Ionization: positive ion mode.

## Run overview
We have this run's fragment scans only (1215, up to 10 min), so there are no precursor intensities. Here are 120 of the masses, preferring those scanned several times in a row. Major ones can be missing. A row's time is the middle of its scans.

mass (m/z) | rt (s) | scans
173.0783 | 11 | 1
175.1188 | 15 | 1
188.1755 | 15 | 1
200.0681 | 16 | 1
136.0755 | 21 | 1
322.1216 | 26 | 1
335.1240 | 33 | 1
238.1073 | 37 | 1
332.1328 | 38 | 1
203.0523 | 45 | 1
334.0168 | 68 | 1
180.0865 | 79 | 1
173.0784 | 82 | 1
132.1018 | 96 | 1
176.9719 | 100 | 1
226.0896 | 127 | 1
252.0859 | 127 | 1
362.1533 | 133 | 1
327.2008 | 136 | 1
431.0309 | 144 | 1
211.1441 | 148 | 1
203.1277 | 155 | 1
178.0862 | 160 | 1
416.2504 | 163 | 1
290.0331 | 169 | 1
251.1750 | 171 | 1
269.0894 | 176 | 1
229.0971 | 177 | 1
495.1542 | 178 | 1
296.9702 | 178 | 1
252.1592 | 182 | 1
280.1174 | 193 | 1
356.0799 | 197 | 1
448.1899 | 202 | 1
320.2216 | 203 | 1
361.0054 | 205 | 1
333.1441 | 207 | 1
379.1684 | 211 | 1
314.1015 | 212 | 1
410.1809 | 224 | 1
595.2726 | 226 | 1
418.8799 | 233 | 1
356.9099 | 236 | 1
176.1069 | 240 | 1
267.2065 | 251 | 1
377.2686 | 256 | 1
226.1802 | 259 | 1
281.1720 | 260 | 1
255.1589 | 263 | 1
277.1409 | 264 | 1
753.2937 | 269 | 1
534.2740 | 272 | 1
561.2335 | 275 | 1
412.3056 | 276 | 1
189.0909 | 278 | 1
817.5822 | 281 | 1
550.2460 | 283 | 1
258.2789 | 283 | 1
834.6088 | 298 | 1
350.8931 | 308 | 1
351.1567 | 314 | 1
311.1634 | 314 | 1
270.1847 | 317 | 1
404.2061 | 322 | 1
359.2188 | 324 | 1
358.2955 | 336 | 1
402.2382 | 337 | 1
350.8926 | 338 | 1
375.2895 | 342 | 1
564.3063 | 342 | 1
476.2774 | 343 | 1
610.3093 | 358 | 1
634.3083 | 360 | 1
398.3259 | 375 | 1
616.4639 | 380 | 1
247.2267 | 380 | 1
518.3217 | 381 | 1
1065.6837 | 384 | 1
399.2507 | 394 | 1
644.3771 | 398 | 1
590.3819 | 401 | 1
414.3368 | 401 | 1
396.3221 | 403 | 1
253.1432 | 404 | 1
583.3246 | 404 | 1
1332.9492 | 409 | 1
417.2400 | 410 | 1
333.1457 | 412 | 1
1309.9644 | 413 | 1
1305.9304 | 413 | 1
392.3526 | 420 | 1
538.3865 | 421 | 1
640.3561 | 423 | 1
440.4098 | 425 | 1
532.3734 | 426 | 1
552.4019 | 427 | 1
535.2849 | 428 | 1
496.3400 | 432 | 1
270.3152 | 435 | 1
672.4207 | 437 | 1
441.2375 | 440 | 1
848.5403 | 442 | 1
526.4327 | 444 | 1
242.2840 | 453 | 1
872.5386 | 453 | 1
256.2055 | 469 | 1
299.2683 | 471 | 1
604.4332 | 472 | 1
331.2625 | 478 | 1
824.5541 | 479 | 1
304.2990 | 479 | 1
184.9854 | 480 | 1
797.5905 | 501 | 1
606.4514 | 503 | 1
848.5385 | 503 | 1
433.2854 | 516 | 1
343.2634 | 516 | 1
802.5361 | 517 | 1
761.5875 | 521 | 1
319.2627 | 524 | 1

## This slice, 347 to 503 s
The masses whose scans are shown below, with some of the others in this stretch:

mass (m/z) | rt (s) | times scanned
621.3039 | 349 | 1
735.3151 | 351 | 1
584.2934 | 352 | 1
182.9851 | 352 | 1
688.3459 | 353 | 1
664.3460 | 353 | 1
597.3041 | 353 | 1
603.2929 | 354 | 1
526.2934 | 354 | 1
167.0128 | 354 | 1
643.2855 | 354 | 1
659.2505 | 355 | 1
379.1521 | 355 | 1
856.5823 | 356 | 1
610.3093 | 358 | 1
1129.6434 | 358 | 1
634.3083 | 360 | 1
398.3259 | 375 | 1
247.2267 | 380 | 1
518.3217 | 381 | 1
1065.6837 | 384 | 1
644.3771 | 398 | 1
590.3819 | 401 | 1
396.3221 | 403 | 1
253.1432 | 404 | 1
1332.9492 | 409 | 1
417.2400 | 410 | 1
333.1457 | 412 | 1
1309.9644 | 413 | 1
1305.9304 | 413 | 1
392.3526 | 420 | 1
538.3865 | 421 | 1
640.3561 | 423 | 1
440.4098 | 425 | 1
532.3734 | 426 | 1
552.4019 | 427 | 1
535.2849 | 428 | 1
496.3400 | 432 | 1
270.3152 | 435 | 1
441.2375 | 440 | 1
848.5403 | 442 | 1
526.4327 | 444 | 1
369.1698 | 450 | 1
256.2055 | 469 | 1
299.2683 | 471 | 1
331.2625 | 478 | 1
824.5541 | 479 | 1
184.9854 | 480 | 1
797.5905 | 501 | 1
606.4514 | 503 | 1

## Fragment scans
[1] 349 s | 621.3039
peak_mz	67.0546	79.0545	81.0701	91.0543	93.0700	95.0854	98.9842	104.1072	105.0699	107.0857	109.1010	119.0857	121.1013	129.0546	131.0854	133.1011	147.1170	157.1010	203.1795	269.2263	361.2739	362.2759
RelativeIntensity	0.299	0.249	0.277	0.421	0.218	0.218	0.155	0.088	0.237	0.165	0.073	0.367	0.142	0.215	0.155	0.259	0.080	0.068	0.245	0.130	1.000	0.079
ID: A weak lead: LPI 20:4, C29H49O12P, [M+H]+.
Peak assignments:
- 67.0546 C5H7+
- 79.0545 C6H7+
- 81.0701 C6H9+
- 91.0543 C7H7+
- 93.0700 C7H9+
- 95.0854 C7H11+
- 98.9842 H4O4P+
- 105.0699 C8H9+
- 107.0857 C8H11+
- 109.1010 C8H13+
- 119.0857 C9H11+
- 121.1013 C9H13+
- 129.0546 C6H9O3+
- 131.0854 C10H11+
- 133.1011 C10H13+
- 147.1170 C11H15+
- 157.1010 C12H13+
- 203.1795 C15H23+
- 269.2263 C20H29+
- 361.2739 C23H37O3+

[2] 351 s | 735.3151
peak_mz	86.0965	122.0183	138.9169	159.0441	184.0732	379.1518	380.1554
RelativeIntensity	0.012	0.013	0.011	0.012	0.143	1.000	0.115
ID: Formula candidates: C40H51N2O7S2+, score 0.18. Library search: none.

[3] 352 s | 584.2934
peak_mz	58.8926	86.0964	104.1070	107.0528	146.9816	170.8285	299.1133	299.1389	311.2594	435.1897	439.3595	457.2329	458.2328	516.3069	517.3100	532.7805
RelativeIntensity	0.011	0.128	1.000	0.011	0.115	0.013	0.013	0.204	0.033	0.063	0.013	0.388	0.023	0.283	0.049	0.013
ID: Fragments with one fitting formula: 104.1070 C5H14NO+, 86.0964 C5H12N+. Formula: undetermined. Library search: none.

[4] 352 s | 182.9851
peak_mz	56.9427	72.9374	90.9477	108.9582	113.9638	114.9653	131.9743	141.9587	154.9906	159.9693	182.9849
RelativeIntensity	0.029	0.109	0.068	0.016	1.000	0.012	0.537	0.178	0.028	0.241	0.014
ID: Likely inorganic or metal-containing ion.

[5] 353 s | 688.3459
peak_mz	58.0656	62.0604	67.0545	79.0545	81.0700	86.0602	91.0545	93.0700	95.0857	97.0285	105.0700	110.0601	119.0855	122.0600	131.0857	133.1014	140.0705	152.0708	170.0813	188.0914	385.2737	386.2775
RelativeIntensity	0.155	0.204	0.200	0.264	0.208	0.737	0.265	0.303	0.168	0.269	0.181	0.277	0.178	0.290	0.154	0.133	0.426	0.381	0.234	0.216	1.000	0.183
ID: [M+H]+ of C33H54NO12P; a weak lead is CCC=CCC=CCC=CCC=CCC=CCC=CCCC(=O)OC(CO)COP(=O)(O)OCCNCC1(O)OCC(O)C(O)C1O or something close to it.
Peak assignments:
- 58.0656 C3H8N+
- 62.0604 C2H8NO+
- 67.0545 C5H7+
- 79.0545 C6H7+
- 81.0700 C6H9+
- 86.0602 C4H8NO+
- 91.0545 C7H7+
- 93.0700 C7H9+
- 95.0857 C7H11+
- 97.0285 C5H5O2+
- 105.0700 C8H9+
- 110.0601 C6H8NO+
- 119.0855 C9H11+
- 122.0600 C7H8NO+
- 131.0857 C10H11+
- 133.1014 C10H13+
- 140.0705 C7H10NO2+
- 152.0708 C8H10NO2+
- 170.0813 C8H12NO3+
- 188.0914 C8H14NO4+
- 385.2737 C25H37O3+

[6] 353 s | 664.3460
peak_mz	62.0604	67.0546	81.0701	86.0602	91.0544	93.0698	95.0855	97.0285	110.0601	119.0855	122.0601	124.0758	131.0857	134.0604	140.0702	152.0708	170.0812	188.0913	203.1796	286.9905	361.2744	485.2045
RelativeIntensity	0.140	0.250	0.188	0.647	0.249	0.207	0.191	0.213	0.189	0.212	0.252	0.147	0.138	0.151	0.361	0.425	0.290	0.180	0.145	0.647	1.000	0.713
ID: Likely formula C31H54NO12P ([M+H]+, ion C31H55NO12P+).
Structure candidates for C31H54NO12P [M+H]+, most likely first:
- CCCCCC=CCC=CCC=CCC=CCCCC(=O)OC(CO)COP(=O)(O)OCCNCC1(O)OCC(O)C(O)C1O (in silico): 8%
- CCCCCC=CCC=CCC=CCC=CCCCC(=O)OCC(O)COP(=O)(O)OCCNCC1(O)OCC(O)C(O)C1O (in silico): 3%
- not listed: 89%
Peak assignments:
- 62.0604 C2H8NO+
- 67.0546 C5H7+
- 81.0701 C6H9+
- 86.0602 C4H8NO+
- 91.0544 C7H7+
- 93.0698 C7H9+
- 95.0855 C7H11+
- 97.0285 C5H5O2+
- 110.0601 C6H8NO+
- 119.0855 C9H11+
- 122.0601 C7H8NO+
- 124.0758 C7H10NO+
- 131.0857 C10H11+
- 134.0604 C8H8NO+
- 140.0702 C7H10NO2+
- 152.0708 C8H10NO2+
- 170.0812 C8H12NO3+
- 188.0913 C8H14NO4+
- 203.1796 C15H23+
- 361.2744 C23H37O3+

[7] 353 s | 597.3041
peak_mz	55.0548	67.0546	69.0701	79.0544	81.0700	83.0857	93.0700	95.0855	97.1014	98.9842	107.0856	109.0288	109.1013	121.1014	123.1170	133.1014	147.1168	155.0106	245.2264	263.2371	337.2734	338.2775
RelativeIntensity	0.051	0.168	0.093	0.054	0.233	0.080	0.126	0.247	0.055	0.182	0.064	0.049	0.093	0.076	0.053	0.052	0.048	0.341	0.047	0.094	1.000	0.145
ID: A weak lead: LPI 18:2, C27H49O12P, [M+H]+.
Peak assignments:
- 55.0548 C4H7+
- 67.0546 C5H7+
- 69.0701 C5H9+
- 79.0544 C6H7+
- 81.0700 C6H9+
- 83.0857 C6H11+
- 93.0700 C7H9+
- 95.0855 C7H11+
- 97.1014 C7H13+
- 98.9842 H4O4P+
- 107.0856 C8H11+
- 109.0288 C6H5O2+
- 109.1013 C8H13+
- 121.1014 C9H13+
- 123.1170 C9H15+
- 133.1014 C10H13+
- 147.1168 C11H15+
- 155.0106 C3H8O5P+
- 245.2264 C18H29+
- 263.2371 C18H31O+
- 337.2734 C21H37O3+

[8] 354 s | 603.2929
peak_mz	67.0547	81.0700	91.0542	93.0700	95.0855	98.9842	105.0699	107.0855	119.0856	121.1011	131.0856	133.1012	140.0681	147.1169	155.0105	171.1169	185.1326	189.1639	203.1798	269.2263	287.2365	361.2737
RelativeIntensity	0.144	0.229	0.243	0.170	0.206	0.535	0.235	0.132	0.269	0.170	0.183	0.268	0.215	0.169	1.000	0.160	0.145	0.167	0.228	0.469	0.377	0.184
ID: Elutes with scan 1, and together they fit one molecule, C29H49O12P, as [M+H]+ there and [M+H-H2O]+ here. That would make the ion C29H48O11P+.
Peak assignments:
- 67.0547 C5H7+
- 81.0700 C6H9+
- 91.0542 C7H7+
- 93.0700 C7H9+
- 95.0855 C7H11+
- 98.9842 H4O4P+
- 105.0699 C8H9+
- 107.0855 C8H11+
- 119.0856 C9H11+
- 121.1011 C9H13+
- 131.0856 C10H11+
- 133.1012 C10H13+
- 147.1169 C11H15+
- 155.0105 C3H8O5P+
- 171.1169 C13H15+
- 185.1326 C14H17+
- 189.1639 C14H21+
- 203.1798 C15H23+
- 269.2263 C20H29+
- 287.2365 C20H31O+
- 361.2737 C23H37O3+

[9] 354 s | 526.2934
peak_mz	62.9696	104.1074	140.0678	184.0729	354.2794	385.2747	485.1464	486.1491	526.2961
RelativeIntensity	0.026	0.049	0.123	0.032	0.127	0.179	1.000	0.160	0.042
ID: The ion is C27H45NO7P+. This scan alone may not settle the call. Some main peaks are unassigned, so the spectrum may be mixed.

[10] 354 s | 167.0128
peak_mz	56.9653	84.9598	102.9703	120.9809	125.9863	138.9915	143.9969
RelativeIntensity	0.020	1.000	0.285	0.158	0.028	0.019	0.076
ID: Likely inorganic or metal-containing ion.

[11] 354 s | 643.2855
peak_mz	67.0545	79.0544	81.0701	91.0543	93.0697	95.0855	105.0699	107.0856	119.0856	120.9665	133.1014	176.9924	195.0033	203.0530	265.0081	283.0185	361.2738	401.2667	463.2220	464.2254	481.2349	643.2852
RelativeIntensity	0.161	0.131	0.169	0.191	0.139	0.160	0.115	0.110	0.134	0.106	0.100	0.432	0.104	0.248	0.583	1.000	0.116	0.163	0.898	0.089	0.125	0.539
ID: A weak lead: LPI 20:4, C29H49O12P, [M+Na]+.
Peak assignments:
- 67.0545 C5H7+
- 79.0544 C6H7+
- 81.0701 C6H9+
- 91.0543 C7H7+
- 93.0697 C7H9+
- 95.0855 C7H11+
- 105.0699 C8H9+
- 107.0856 C8H11+
- 119.0856 C9H11+
- 133.1014 C10H13+
- 176.9924 C3H7NaO5P+
- 195.0033 C3H9NaO6P+
- 203.0530 C6H12NaO6+
- 265.0081 C6H11NaO8P+
- 283.0185 C6H13NaO9P+
- 361.2738 C23H37O3+
- 463.2220 C23H37NaO6P+
- 481.2349 C25H38O7P+
- 643.2852 C29H49NaO12P+ (precursor)

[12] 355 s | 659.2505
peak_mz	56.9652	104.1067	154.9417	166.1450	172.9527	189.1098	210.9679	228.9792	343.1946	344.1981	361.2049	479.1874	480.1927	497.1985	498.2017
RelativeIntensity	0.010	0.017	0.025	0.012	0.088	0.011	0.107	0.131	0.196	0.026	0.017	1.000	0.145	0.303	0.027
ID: Neutral losses: C6H10O5 to 497.1985, C6H12O6 to 479.1874. Formula: undetermined. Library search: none.

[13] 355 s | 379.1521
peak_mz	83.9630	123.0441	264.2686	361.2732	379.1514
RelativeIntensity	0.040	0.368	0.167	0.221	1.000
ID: Tentative composition C21H24NaO5+. This scan alone may not settle the call.

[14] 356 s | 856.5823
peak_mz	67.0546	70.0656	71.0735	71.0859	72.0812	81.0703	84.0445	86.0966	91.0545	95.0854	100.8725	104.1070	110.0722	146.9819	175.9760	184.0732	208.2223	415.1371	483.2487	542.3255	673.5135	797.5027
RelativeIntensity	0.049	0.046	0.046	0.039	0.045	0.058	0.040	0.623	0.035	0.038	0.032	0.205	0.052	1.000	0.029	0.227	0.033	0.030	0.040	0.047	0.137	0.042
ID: Likely the lipid PC 40:6 (C48H84NO8P, [M+Na]+).
Peak assignments:
- 67.0546 C5H7+
- 70.0656 C4H8N+
- 72.0812 C4H10N+
- 81.0703 C6H9+
- 86.0966 C5H12N+
- 104.1070 C5H14NO+
- 146.9819 C2H5NaO4P+
- 542.3255 C28H49NO7P+

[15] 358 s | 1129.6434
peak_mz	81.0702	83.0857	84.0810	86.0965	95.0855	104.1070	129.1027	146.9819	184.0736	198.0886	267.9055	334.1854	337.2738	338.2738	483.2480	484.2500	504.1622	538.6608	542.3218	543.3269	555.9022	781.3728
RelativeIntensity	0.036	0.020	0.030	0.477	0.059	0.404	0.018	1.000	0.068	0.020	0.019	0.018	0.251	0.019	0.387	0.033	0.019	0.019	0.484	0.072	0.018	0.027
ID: Fragments with one fitting formula: 104.1070 C5H14NO+, 95.0855 C7H11+, 86.0965 C5H12N+. Formula: undetermined. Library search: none.

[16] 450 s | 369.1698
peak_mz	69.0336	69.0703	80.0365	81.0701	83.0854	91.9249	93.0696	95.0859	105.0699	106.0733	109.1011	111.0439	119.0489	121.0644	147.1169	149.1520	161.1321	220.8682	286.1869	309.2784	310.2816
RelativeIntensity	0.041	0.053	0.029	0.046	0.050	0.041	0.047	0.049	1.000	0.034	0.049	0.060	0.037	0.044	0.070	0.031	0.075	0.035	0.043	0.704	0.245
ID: Likely formula C22H24O5 ([M+H]+, ion C22H25O5+).
Structure candidates, most likely first:
- Cc1ccccc1C1OC2COC(c3ccccc3C)OC2C(C(O)CO)O1 as [M+H-H2O]+: 8%
- Cc1ccc(C2OCC3OCC4OC(c5ccc(C)cc5)OC4C3O2)cc1 as [M+H]+ (in silico): 7%
- Cc1ccc(C2OCC3OC4COC(c5ccc(C)cc5)OC4C3O2)cc1 as [M+H]+ (in silico): 6%
- not listed: 79%
Peak assignments:
- 69.0336 C4H5O+
- 69.0703 C5H9+
- 81.0701 C6H9+
- 83.0854 C6H11+
- 93.0696 C7H9+
- 95.0859 C7H11+
- 105.0699 C8H9+
- 109.1011 C8H13+
- 111.0439 C6H7O2+
- 121.0644 C8H9O+
- 147.1169 C11H15+
- 161.1321 C12H17+

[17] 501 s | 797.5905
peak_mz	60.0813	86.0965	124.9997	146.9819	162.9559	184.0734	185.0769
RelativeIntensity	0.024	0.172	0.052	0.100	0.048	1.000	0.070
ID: Tentative composition C45H83NO8P+.

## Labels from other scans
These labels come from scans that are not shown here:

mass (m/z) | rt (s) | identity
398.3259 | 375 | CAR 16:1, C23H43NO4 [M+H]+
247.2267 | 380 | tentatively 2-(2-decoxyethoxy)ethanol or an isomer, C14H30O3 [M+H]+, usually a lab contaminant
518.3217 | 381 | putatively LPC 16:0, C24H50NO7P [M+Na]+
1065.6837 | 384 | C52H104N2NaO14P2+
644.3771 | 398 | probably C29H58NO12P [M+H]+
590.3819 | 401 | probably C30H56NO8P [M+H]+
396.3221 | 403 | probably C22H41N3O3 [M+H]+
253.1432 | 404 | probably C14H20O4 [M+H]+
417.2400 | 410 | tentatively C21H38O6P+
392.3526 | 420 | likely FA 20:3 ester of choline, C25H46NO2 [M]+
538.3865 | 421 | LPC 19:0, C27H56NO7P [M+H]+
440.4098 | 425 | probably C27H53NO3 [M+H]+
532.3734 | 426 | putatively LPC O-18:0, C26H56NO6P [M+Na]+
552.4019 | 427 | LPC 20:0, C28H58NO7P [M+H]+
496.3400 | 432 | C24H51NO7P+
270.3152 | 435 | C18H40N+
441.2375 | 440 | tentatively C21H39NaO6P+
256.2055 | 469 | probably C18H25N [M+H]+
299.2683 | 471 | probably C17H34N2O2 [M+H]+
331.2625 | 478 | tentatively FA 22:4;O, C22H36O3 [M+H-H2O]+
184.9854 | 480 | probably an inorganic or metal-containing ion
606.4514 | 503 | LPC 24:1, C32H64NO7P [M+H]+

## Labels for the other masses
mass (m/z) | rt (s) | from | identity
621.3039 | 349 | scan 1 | tentatively LPI 20:4, C29H49O12P [M+H]+
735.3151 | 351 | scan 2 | unlabelled
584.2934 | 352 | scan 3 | unlabelled
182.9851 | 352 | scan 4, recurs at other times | probably an inorganic or metal-containing ion (perhaps background, or a peak's tail)
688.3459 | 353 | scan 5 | tentatively CCC=CCC=CCC=CCC=CCC=CCC=CCCC(=O)OC(CO)COP(=O)(O)OCCNCC1(O)OCC(O)C(O)C1O or an isomer, C33H54NO12P [M+H]+
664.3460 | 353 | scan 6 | probably C31H54NO12P [M+H]+
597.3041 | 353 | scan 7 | tentatively LPI 18:2, C27H49O12P [M+H]+
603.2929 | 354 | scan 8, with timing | probably [M+H-H2O]+ of the molecule that gives 621.3039 (tentatively LPI 20:4)
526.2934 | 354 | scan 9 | probably C27H45NO7P+ (the spectrum may be mixed)
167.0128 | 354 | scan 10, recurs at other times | probably an inorganic or metal-containing ion (perhaps background, or a peak's tail)
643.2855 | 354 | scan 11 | tentatively LPI 20:4, C29H49O12P [M+Na]+
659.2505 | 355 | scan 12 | unlabelled
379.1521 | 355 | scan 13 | tentatively C21H24NaO5+
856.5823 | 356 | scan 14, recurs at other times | likely PC 40:6, C48H84NO8P [M+Na]+ (perhaps background, or a peak's tail)
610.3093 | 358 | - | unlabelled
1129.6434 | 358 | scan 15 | unlabelled
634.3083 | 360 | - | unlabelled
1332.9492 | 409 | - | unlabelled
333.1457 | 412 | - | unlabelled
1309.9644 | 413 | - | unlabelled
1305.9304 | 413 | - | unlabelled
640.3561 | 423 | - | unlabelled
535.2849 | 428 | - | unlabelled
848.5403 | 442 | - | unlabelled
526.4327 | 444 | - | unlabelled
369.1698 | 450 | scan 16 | probably C22H24O5 [M+H]+
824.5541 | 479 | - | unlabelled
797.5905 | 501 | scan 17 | perhaps an isotope peak of C45H83NO8P+

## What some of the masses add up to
- At 349 s, 2 masses probably come from one molecule, tentatively LPI 20:4 (C29H49O12P): 621.3039 [M+H]+ and 603.2929 [M+H-H2O]+.